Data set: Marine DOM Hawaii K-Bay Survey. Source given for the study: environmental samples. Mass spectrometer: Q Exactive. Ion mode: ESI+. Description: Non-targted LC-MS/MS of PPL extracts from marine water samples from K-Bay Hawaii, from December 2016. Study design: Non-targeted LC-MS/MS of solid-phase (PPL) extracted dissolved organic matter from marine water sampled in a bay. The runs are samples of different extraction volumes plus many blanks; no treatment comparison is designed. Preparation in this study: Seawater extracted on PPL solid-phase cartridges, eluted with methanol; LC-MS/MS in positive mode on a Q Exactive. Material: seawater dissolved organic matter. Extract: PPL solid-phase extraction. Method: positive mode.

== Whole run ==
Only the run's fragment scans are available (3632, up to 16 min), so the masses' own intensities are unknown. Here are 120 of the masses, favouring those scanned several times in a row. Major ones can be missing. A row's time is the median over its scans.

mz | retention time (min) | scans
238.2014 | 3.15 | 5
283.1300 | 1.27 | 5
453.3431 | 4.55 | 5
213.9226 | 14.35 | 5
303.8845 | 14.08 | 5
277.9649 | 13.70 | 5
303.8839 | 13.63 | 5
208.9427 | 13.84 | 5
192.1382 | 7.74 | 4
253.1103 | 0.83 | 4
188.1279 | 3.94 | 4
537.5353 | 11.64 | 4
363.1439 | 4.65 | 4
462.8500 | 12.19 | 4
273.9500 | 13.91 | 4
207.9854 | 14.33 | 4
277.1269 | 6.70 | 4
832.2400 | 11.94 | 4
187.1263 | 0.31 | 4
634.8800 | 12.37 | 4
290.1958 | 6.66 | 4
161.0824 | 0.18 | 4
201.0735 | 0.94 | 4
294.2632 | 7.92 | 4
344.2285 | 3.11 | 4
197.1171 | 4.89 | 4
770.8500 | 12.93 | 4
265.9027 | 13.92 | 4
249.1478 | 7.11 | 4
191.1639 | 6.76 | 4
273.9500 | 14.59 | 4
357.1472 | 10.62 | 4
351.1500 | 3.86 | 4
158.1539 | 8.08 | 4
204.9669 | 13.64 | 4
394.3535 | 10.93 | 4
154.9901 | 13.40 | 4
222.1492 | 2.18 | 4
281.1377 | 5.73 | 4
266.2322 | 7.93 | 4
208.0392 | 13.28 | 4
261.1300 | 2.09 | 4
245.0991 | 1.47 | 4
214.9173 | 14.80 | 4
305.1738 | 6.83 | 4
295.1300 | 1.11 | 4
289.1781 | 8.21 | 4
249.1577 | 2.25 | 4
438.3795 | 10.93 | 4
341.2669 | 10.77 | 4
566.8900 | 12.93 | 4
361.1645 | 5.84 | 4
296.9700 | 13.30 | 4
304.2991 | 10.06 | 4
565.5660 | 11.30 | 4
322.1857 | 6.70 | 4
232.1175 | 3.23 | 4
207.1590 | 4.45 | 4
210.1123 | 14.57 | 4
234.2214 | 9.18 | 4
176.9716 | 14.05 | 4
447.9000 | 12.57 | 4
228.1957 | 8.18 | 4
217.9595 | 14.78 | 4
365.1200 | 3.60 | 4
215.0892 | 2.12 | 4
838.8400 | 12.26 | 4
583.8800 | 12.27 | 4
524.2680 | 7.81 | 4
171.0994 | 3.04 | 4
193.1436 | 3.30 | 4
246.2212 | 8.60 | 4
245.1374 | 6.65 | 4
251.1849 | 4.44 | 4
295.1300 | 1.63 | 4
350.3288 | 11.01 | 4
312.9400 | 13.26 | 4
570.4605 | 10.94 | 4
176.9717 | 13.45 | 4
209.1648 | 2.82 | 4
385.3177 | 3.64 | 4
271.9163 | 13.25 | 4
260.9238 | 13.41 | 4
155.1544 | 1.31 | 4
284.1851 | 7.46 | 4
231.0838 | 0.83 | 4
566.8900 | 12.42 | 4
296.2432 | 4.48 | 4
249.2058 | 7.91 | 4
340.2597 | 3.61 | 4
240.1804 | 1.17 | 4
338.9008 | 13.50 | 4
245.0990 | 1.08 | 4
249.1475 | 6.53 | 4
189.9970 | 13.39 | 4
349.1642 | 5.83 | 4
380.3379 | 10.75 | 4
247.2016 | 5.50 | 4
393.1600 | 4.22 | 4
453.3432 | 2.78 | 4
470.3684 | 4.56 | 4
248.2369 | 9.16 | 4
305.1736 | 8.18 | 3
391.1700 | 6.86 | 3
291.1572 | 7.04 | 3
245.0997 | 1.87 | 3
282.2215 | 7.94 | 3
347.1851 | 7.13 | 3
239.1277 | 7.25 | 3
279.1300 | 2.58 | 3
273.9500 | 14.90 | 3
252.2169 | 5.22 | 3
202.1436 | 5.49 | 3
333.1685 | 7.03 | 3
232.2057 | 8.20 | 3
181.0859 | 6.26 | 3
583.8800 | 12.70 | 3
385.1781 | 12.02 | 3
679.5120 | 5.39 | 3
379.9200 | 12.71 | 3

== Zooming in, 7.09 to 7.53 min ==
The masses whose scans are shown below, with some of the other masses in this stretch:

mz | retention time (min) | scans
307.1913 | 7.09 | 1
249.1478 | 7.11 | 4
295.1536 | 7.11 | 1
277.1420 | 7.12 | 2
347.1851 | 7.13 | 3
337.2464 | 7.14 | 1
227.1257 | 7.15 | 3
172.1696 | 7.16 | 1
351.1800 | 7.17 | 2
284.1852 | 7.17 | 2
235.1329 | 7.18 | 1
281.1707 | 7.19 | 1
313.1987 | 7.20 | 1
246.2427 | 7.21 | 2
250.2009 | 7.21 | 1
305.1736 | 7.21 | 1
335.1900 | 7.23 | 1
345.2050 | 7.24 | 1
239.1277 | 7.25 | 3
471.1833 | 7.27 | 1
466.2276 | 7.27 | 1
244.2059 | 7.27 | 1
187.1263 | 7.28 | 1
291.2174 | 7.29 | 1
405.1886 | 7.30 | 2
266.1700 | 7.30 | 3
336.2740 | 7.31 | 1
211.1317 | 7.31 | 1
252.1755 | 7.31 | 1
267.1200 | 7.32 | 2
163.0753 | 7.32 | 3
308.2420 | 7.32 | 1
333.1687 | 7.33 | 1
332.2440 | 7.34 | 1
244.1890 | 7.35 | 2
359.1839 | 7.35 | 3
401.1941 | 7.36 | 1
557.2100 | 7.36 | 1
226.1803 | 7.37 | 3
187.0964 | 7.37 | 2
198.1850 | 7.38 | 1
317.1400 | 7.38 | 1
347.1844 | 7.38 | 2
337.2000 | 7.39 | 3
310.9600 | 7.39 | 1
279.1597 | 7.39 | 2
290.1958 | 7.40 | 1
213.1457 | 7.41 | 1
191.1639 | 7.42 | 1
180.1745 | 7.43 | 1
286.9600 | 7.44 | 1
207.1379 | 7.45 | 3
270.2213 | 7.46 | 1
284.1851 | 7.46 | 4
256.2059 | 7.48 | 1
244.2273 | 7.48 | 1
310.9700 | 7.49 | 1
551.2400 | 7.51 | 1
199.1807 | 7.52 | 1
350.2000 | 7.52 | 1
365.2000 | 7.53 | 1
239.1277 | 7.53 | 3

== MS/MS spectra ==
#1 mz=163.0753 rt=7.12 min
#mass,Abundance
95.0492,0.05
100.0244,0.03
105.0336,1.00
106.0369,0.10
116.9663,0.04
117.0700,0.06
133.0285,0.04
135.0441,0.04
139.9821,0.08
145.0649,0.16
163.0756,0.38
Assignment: The ion is C10H11O2+. Estimated probability 1.00.
Assigned peaks: 163.0756 = C10H11O2+ (precursor); 145.0649 = C10H9O+; 117.0700 = C9H9+; 105.0336 = C7H5O+; 95.0492 = C6H7O+

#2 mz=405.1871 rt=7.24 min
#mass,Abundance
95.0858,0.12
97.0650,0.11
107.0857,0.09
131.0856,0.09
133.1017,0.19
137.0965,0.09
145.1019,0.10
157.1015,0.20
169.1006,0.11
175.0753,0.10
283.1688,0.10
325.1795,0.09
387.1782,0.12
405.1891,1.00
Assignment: Tentative composition C20H30NaO7+. Estimated probability 0.58.
Assigned peaks: 405.1891 = C20H30NaO7+ (precursor); 387.1782 = C20H28NaO6+; 325.1795 = C19H26NaO3+; 175.0753 = C11H11O2+; 169.1006 = C13H13+; 157.1015 = C12H13+; 145.1019 = C11H13+; 137.0965 = C9H13O+; 133.1017 = C10H13+; 131.0856 = C10H11+; 107.0857 = C8H11+; 97.0650 = C6H9O+; 95.0858 = C7H11+

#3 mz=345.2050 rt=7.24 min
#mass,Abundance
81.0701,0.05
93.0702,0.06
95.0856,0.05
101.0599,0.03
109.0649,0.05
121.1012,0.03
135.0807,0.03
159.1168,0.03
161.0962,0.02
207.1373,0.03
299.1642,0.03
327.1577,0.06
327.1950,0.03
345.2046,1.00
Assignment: Ion C21H29O4+, likely [M+H]+ of C21H28O4; structure open. Estimated probability 0.74.
Assigned peaks: 345.2046 = C21H29O4+ (precursor); 327.1950 = C21H27O3+; 299.1642 = C19H23O3+; 207.1373 = C13H19O2+; 161.0962 = C11H13O+; 159.1168 = C12H15+; 135.0807 = C9H11O+; 121.1012 = C9H13+; 109.0649 = C7H9O+; 101.0599 = C5H9O2+; 95.0856 = C7H11+; 93.0702 = C7H9+; 81.0701 = C6H9+
Chance of each structure for C21H28O4 [M+H]+: 0.24 21-hydroxypregn-4-ene-3,11,20-trione, CC12CCC(=O)C=C1CCC1C2C(=O)CC2(C)C(C(=O)CO)CCC12; 0.07 CC(=O)C1CCC2C3CCC45OC4C(=O)CCC5(C)C3C(=O)CC12C; 0.05 21-hydroxy-19-oxopregn-4-ene-3,20-dione, CC12CCC3C(CCC4=CC(=O)CCC43C=O)C1CCC2C(=O)CO; 0.64 none of these

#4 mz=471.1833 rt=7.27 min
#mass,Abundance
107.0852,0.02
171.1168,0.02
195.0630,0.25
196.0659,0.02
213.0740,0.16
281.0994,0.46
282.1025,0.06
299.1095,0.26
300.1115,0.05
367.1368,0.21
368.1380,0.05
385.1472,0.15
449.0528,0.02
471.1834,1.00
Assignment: [M+Na]+ of C20H32O11, probably CC(O)CC(=O)OC(C)CC(=O)OC(C)CC(=O)OC(C)CC(=O)OC(C)CC(=O)O. Estimated probability 0.75.
Assigned peaks: 471.1834 = C20H32NaO11+ (precursor); 299.1095 = C12H20NaO7+; 281.0994 = C12H18NaO6+; 213.0740 = C8H14NaO5+; 195.0630 = C8H12NaO4+; 171.1168 = C13H15+; 107.0852 = C8H11+
Chance of each structure for C20H32O11 [M+Na]+: 0.75 CC(O)CC(=O)OC(C)CC(=O)OC(C)CC(=O)OC(C)CC(=O)OC(C)CC(=O)O; 0.25 none of these

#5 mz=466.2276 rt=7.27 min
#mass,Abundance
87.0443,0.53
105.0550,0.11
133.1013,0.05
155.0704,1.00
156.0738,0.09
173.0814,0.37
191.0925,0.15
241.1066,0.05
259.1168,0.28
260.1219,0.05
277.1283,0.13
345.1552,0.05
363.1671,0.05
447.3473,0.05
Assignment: Appears at about the same time as scan 4, and together they fit one molecule, C20H32O11, as [M+Na]+ there and [M+NH4]+ here. [M+NH4]+ of C20H32O11, probably CC(O)CC(=O)OC(C)CC(=O)OC(C)CC(=O)OC(C)CC(=O)OC(C)CC(=O)O. Estimated probability 0.71. Class: Carboxylic acids and derivatives.
Assigned peaks: 363.1671 = C16H27O9+; 345.1552 = C16H25O8+; 277.1283 = C12H21O7+; 259.1168 = C12H19O6+; 241.1066 = C12H17O5+; 191.0925 = C8H15O5+; 173.0814 = C8H13O4+; 155.0704 = C8H11O3+; 133.1013 = C10H13+; 105.0550 = C4H9O3+; 87.0443 = C4H7O2+
Chance of each structure for C20H32O11 [M+NH4]+: 0.71 CC(O)CC(=O)OC(C)CC(=O)OC(C)CC(=O)OC(C)CC(=O)OC(C)CC(=O)O; 0.29 none of these

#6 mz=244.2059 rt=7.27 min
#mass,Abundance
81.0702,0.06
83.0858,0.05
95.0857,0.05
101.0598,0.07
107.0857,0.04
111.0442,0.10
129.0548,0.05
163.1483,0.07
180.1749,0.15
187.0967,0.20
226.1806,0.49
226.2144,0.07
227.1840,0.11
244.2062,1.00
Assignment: Ion C17H26N+, likely [M+H]+ of C17H25N; structure open.

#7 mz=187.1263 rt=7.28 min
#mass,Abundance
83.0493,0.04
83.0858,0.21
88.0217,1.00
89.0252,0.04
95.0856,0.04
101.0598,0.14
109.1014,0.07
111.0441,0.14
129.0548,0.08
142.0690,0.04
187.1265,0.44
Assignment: [M+H]+ of C9H18N2S, probably 3-cyclohexyl-1,1-dimethylthiourea, CN(C)C(=S)NC1CCCCC1. A better scan would help confirm this. Estimated probability 0.72.
Assigned peaks: 187.1265 = C9H19N2S+ (precursor); 109.1014 = C8H13+; 88.0217 = C3H6NS+; 83.0858 = C6H11+ from *C1CCCCC1
Chance of each structure for C9H18N2S [M+H]+: 0.72 3-cyclohexyl-1,1-dimethylthiourea, CN(C)C(=S)NC1CCCCC1; 0.28 none of these

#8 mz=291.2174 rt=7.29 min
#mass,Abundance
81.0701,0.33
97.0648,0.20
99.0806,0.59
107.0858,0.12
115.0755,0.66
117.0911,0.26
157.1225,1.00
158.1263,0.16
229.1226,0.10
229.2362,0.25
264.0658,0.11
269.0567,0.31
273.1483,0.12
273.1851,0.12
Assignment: Ion C15H31O5+, likely [M+H]+ of C15H30O5; structure open. Estimated probability 0.81.
Assigned peaks: 157.1225 = C9H17O2+; 117.0911 = C6H13O2+; 115.0755 = C6H11O2+; 107.0858 = C8H11+; 99.0806 = C6H11O+; 97.0648 = C6H9O+; 81.0701 = C6H9+

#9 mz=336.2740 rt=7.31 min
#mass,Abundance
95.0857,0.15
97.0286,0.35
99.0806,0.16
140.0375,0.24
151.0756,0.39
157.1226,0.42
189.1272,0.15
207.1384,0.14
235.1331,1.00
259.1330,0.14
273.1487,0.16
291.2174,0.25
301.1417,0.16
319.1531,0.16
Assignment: Tentative composition C17H38NO5+. The call may need more than this one scan. Much of the strong signal is not assigned to this ion.

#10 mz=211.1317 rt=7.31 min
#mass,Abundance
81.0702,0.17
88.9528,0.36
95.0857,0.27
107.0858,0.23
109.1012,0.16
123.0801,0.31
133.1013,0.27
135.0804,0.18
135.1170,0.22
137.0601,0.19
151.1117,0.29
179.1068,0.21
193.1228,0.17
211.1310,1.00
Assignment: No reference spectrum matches. No confident formula. Losses from the precursor: CH4O to 179.1068, C2H4O2 to 151.1117. By mass alone: 135.1170 C10H15+, 133.1013 C10H13+, 109.1012 C8H13+, 107.0858 C8H11+, 95.0857 C7H11+, 81.0702 C6H9+.

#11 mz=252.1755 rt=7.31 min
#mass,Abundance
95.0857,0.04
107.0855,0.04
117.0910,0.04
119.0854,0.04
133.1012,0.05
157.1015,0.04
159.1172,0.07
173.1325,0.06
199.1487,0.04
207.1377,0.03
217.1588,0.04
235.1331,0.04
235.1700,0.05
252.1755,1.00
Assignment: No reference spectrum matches. No confident formula. By mass alone: 173.1325 C13H17+, 159.1172 C12H15+, 157.1015 C12H13+, 133.1012 C10H13+, 119.0854 C9H11+, 107.0855 C8H11+, 95.0857 C7H11+.

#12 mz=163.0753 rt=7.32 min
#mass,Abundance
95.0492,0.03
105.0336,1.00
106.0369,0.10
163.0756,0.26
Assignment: Ion C10H11O2+, likely [M+H]+ of C10H10O2; structure open. Estimated probability 0.85.
Assigned peaks: 163.0756 = C10H11O2+ (precursor); 105.0336 = C7H5O+
Chance of each structure for C10H10O2 [M+H]+: 0.18 Allyl benzoate, C=CCOC(=O)c1ccccc1; 0.18 Benzoylacetone, CC(=O)CC(=O)c1ccccc1; 0.13 1-(7-methoxycyclohepta-1,3,4,6-tetraen-1-yl)ethanone, COC1=CC=C=CC=C1C(C)=O; 0.51 none of these

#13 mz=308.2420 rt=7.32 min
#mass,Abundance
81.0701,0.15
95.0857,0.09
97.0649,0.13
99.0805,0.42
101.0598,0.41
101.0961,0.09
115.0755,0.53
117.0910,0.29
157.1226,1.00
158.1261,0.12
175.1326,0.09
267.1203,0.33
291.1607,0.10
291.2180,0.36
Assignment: Comes out with scan 8, and together they fit one molecule, C15H30O5, as [M+H]+ there and [M+NH4]+ here. So this ion is probably C15H34NO5+.
Assigned peaks: 291.2180 = C15H31O5+; 175.1326 = C9H19O3+; 157.1226 = C9H17O2+; 117.0910 = C6H13O2+; 115.0755 = C6H11O2+; 101.0961 = C6H13O+; 101.0598 = C5H9O2+; 99.0805 = C6H11O+; 97.0649 = C6H9O+; 95.0857 = C7H11+; 81.0701 = C6H9+

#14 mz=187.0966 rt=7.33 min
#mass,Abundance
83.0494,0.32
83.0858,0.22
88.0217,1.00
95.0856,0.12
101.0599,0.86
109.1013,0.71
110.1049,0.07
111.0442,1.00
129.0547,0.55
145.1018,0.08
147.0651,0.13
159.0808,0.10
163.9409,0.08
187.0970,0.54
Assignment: The ion is C9H15O4+. Estimated probability 0.99.
Assigned peaks: 187.0970 = C9H15O4+ (precursor); 147.0651 = C6H11O4+; 129.0547 = C6H9O3+; 111.0442 = C6H7O2+; 109.1013 = C8H13+; 101.0599 = C5H9O2+; 95.0856 = C7H11+; 83.0858 = C6H11+; 83.0494 = C5H7O+
Chance of each structure for C9H14O4 [M+H]+: 0.32 2-methyl-1,4-dioxecane-5,10-dione, CC1COC(=O)CCCCC(=O)O1; 0.06 6-oxo-6-prop-2-enoxyhexanoic acid, C=CCOC(=O)CCCCC(=O)O; 0.04 2-ethyl-1,3-dioxonane-4,9-dione, CCC1OC(=O)CCCCC(=O)O1; 0.03 1,5-dioxacycloundecane-6,11-dione, O=C1CCCCC(=O)OCCCO1; 0.55 none of these

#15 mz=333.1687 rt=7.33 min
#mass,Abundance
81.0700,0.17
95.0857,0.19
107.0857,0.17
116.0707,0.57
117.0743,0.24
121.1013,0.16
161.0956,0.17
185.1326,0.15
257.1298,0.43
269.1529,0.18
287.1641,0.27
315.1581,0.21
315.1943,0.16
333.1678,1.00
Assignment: Tentative composition C19H25O5+. Estimated probability 0.66.
Assigned peaks: 333.1678 = C19H25O5+ (precursor); 315.1581 = C19H23O4+; 287.1641 = C18H23O3+; 269.1529 = C18H21O2+; 185.1326 = C14H17+; 161.0956 = C11H13O+; 121.1013 = C9H13+; 107.0857 = C8H11+; 95.0857 = C7H11+; 81.0700 = C6H9+

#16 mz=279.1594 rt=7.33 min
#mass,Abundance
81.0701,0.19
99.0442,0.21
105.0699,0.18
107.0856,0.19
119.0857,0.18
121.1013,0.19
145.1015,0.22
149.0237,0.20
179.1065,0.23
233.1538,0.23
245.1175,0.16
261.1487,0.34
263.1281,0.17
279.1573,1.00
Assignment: Ion C16H23O4+, likely [M+H]+ of C16H22O4; structure open. Estimated probability 0.84.
Assigned peaks: 279.1573 = C16H23O4+ (precursor); 263.1281 = C15H19O4+; 261.1487 = C16H21O3+; 245.1175 = C15H17O3+; 233.1538 = C15H21O2+; 179.1065 = C11H15O2+; 149.0237 = C8H5O3+; 145.1015 = C11H13+; 121.1013 = C9H13+; 119.0857 = C9H11+; 107.0856 = C8H11+; 105.0699 = C8H9+; 99.0442 = C5H7O2+; 81.0701 = C6H9+

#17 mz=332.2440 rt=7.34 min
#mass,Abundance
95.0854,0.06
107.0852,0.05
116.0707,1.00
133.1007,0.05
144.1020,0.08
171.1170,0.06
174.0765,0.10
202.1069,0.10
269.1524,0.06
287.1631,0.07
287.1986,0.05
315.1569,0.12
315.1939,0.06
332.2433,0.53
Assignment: Tentative composition C17H34NO5+. This ion alone may not settle the call. Estimated probability 0.61.
Assigned peaks: 332.2433 = C17H34NO5+ (precursor); 202.1069 = C9H16NO4+; 174.0765 = C7H12NO4+; 171.1170 = C13H15+; 144.1020 = C7H14NO2+; 133.1007 = C10H13+; 116.0707 = C5H10NO2+; 107.0852 = C8H11+; 95.0854 = C7H11+

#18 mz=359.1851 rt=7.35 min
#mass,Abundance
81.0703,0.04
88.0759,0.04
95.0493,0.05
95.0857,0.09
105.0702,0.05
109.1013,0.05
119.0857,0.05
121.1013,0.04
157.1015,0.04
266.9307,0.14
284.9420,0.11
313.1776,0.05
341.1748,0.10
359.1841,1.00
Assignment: Tentative composition C21H27O5+. Estimated probability 0.86.
Assigned peaks: 359.1841 = C21H27O5+ (precursor); 341.1748 = C21H25O4+; 157.1015 = C12H13+; 121.1013 = C9H13+; 119.0857 = C9H11+; 109.1013 = C8H13+; 105.0702 = C8H9+; 95.0857 = C7H11+; 95.0493 = C6H7O+; 81.0703 = C6H9+
Chance of each structure for C21H26O5 [M+H]+: 0.08 C=C1OCC2=C1CCC1(C)C2CC2OC23C(O)C2(C(C)C)OC2C2OC213; 0.06 CC(C)C1CC2OC23C2(C)CCC4=C(COC4=O)C2CC2OC23C12CO2; 0.86 none of these

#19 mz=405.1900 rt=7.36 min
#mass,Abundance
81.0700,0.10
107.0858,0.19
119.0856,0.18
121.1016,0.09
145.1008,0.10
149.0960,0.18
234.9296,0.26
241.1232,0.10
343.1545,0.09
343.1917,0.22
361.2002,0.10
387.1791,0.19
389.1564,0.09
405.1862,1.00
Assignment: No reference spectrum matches. No confident formula. Losses from the precursor: H2O to 387.1791, CO2 to 361.2002. By mass alone: 145.1008 C11H13+, 121.1016 C9H13+, 119.0856 C9H11+, 107.0858 C8H11+, 81.0700 C6H9+.

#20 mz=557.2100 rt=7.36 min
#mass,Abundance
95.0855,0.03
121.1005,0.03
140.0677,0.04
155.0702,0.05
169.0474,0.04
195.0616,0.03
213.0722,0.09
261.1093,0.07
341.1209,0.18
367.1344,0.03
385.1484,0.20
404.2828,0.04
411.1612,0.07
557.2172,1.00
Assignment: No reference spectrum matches. No confident formula. By mass alone: 95.0855 C7H11+.

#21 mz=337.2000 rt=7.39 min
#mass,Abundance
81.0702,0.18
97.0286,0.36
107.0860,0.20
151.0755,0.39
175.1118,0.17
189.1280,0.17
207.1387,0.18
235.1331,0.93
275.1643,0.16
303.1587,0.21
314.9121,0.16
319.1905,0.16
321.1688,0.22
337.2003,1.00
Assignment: Ion C19H29O5+, likely [M+H]+ of C19H28O5; structure open. Estimated probability 0.89.
Assigned peaks: 337.2003 = C19H29O5+ (precursor); 321.1688 = C18H25O5+; 319.1905 = C19H27O4+; 303.1587 = C18H23O4+; 275.1643 = C17H23O3+; 235.1331 = C14H19O3+; 207.1387 = C13H19O2+; 189.1280 = C13H17O+; 175.1118 = C12H15O+; 151.0755 = C9H11O2+; 107.0860 = C8H11+; 97.0286 = C5H5O2+; 81.0702 = C6H9+

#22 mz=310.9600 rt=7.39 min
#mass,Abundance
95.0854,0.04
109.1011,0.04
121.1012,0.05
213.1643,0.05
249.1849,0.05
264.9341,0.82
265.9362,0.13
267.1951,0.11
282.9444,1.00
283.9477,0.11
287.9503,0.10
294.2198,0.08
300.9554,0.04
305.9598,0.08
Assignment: Likely inorganic or metal-containing ion. Estimated probability 0.80.

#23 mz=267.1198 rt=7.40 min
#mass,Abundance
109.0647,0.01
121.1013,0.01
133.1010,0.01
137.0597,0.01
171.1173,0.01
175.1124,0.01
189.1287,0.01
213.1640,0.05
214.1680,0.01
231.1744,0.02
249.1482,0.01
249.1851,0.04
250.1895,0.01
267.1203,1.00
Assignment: Ion C12H20NaO5+, likely [M+Na]+ of C12H20O5; structure open.

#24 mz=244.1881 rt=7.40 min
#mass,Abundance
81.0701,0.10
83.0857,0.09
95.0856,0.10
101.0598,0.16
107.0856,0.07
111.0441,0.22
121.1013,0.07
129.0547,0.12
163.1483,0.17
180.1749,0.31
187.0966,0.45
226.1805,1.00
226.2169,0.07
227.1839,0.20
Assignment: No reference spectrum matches. No confident formula.

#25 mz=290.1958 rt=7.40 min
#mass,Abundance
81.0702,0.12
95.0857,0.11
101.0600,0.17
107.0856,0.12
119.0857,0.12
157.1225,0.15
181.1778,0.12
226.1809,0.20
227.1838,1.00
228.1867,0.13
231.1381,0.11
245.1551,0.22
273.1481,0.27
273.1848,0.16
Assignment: Tentative composition C14H28NO5+. A better scan would help confirm this.

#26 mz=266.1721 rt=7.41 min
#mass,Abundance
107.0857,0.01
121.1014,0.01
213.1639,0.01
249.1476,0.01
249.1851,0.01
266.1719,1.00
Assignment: Tentative composition C13H25NNaO3+. This ion alone may not settle the call. Estimated probability 0.68.
Assigned peaks: 266.1719 = C13H25NNaO3+ (precursor); 249.1476 = C13H22NaO3+; 121.1014 = C9H13+; 107.0857 = C8H11+

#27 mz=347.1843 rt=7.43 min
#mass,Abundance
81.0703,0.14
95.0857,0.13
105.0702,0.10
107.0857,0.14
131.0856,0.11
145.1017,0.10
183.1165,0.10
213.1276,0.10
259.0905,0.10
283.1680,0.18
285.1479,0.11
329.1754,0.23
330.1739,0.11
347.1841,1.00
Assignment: Ion C20H27O5+, likely [M+H]+ of C20H26O5; structure open. Estimated probability 0.72.
Assigned peaks: 347.1841 = C20H27O5+ (precursor); 329.1754 = C20H25O4+; 285.1479 = C18H21O3+; 283.1680 = C19H23O2+; 213.1276 = C15H17O+; 183.1165 = C14H15+; 145.1017 = C11H13+; 131.0856 = C10H11+; 107.0857 = C8H11+; 105.0702 = C8H9+; 95.0857 = C7H11+; 81.0703 = C6H9+

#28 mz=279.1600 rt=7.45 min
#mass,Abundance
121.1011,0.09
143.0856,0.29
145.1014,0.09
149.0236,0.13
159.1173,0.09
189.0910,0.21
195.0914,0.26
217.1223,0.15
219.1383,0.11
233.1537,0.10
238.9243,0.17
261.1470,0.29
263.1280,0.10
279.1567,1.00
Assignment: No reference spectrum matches. No confident formula. Losses from the precursor: CH2O2 to 233.1537, C2H4O2 to 219.1383. By mass alone: 159.1173 C12H15+, 145.1014 C11H13+, 143.0856 C11H11+, 121.1011 C9H13+.

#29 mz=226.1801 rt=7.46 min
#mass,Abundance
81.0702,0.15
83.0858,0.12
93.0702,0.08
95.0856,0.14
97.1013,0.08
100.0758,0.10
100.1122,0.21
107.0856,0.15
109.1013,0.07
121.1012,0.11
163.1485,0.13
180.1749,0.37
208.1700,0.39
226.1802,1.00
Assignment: The ion is C13H24NO2+. Estimated probability 0.99.
Assigned peaks: 226.1802 = C13H24NO2+ (precursor); 208.1700 = C13H22NO+; 180.1749 = C12H22N+; 163.1485 = C12H19+; 121.1012 = C9H13+; 109.1013 = C8H13+; 107.0856 = C8H11+; 100.1122 = C6H14N+; 100.0758 = C5H10NO+; 97.1013 = C7H13+; 95.0856 = C7H11+; 93.0702 = C7H9+; 83.0858 = C6H11+; 81.0702 = C6H9+

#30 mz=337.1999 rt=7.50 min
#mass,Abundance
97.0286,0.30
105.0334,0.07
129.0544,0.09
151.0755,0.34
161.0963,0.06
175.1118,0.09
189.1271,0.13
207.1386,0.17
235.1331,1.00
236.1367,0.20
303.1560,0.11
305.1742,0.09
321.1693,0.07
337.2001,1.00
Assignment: The ion is C19H29O5+. Estimated probability 1.00.
Assigned peaks: 337.2001 = C19H29O5+ (precursor); 321.1693 = C18H25O5+; 305.1742 = C18H25O4+; 235.1331 = C14H19O3+; 207.1386 = C13H19O2+; 189.1271 = C13H17O+; 175.1118 = C12H15O+; 161.0963 = C11H13O+; 151.0755 = C9H11O2+; 129.0544 = C6H9O3+; 105.0334 = C7H5O+; 97.0286 = C5H5O2+

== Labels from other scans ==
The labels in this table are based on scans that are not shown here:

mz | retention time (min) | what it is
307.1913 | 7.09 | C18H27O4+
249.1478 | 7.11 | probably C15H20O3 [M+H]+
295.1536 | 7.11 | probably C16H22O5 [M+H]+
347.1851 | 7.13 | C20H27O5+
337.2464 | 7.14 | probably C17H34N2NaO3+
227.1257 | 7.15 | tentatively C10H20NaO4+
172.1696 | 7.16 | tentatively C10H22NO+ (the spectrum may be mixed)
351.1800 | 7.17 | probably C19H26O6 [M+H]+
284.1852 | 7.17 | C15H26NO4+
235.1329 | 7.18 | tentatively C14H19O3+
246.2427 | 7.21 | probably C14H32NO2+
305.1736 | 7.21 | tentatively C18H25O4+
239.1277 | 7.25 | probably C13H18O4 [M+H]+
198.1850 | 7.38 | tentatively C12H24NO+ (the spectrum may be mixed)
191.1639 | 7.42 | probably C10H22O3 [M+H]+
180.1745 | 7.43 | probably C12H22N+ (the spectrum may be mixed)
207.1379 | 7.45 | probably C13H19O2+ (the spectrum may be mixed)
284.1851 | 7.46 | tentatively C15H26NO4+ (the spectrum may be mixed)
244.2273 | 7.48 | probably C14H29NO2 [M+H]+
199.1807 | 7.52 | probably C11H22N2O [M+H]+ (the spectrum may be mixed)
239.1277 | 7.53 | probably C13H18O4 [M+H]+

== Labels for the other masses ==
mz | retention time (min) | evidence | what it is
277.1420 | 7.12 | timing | probably [M+H-H2O]+ of the molecule that gives 295.1536 (C16H22O5)
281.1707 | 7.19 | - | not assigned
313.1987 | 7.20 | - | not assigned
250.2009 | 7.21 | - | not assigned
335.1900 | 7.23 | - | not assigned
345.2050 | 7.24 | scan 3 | probably C21H28O4 [M+H]+
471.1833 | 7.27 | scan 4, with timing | probably [M+Na]+ of the molecule that gives 466.2276 (C20H32O11)
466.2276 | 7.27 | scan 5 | likely CC(O)CC(=O)OC(C)CC(=O)OC(C)CC(=O)OC(C)CC(=O)OC(C)CC(=O)O, C20H32O11 [M+NH4]+
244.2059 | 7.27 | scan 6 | probably C17H25N [M+H]+
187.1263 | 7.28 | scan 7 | likely 3-cyclohexyl-1,1-dimethylthiourea, C9H18N2S [M+H]+
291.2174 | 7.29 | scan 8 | probably C15H30O5 [M+H]+
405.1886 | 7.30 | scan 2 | tentatively C20H30NaO7+
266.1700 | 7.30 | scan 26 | tentatively C13H25NNaO3+
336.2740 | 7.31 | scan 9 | tentatively C17H38NO5+ (the spectrum may be mixed)
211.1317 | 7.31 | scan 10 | not assigned
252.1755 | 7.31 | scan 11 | not assigned
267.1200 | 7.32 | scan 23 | probably C12H20O5 [M+Na]+
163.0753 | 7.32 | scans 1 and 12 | probably C10H10O2 [M+H]+
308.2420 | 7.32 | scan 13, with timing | probably [M+NH4]+ of the molecule that gives 291.2174 (C15H30O5)
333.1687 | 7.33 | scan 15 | tentatively C19H25O5+
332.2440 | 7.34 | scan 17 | tentatively C17H34NO5+
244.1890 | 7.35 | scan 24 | not assigned
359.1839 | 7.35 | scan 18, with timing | tentatively C21H27O5+, though it may just be [M+Na]+ of the molecule that gives 337.2000 (C19H28O5)
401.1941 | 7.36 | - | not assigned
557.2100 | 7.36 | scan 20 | not assigned
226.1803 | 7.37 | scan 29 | C13H24NO2+
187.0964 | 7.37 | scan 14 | C9H15O4+
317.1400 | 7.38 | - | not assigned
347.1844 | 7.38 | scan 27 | probably C20H26O5 [M+H]+
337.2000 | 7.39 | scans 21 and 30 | probably C19H28O5 [M+H]+
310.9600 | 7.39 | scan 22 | probably an inorganic or metal-containing ion
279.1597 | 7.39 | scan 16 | probably C16H22O4 [M+H]+
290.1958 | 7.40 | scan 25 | tentatively C14H28NO5+
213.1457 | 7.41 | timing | probably [M+Na]+ of the molecule that gives 191.1639 (C10H22O3)
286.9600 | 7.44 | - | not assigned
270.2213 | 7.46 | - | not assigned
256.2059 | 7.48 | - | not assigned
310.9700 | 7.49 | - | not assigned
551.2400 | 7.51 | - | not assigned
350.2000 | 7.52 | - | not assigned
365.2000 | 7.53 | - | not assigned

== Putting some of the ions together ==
- At 7.11 min, 2 masses probably come from one molecule, C16H22O5: 295.1536 [M+H]+ and 277.1420 [M+H-H2O]+.
- At 7.27 min, 2 masses probably come from one molecule, likely CC(O)CC(=O)OC(C)CC(=O)OC(C)CC(=O)OC(C)CC(=O)OC(C)CC(=O)O (C20H32O11): 466.2276 [M+NH4]+ and 471.1833 [M+Na]+.
- At 7.29 min, 2 masses probably come from one molecule, C15H30O5: 291.2174 [M+H]+ and 308.2420 [M+NH4]+.
- At 7.42 min, 2 masses probably come from one molecule, C10H22O3: 191.1639 [M+H]+ and 213.1457 [M+Na]+.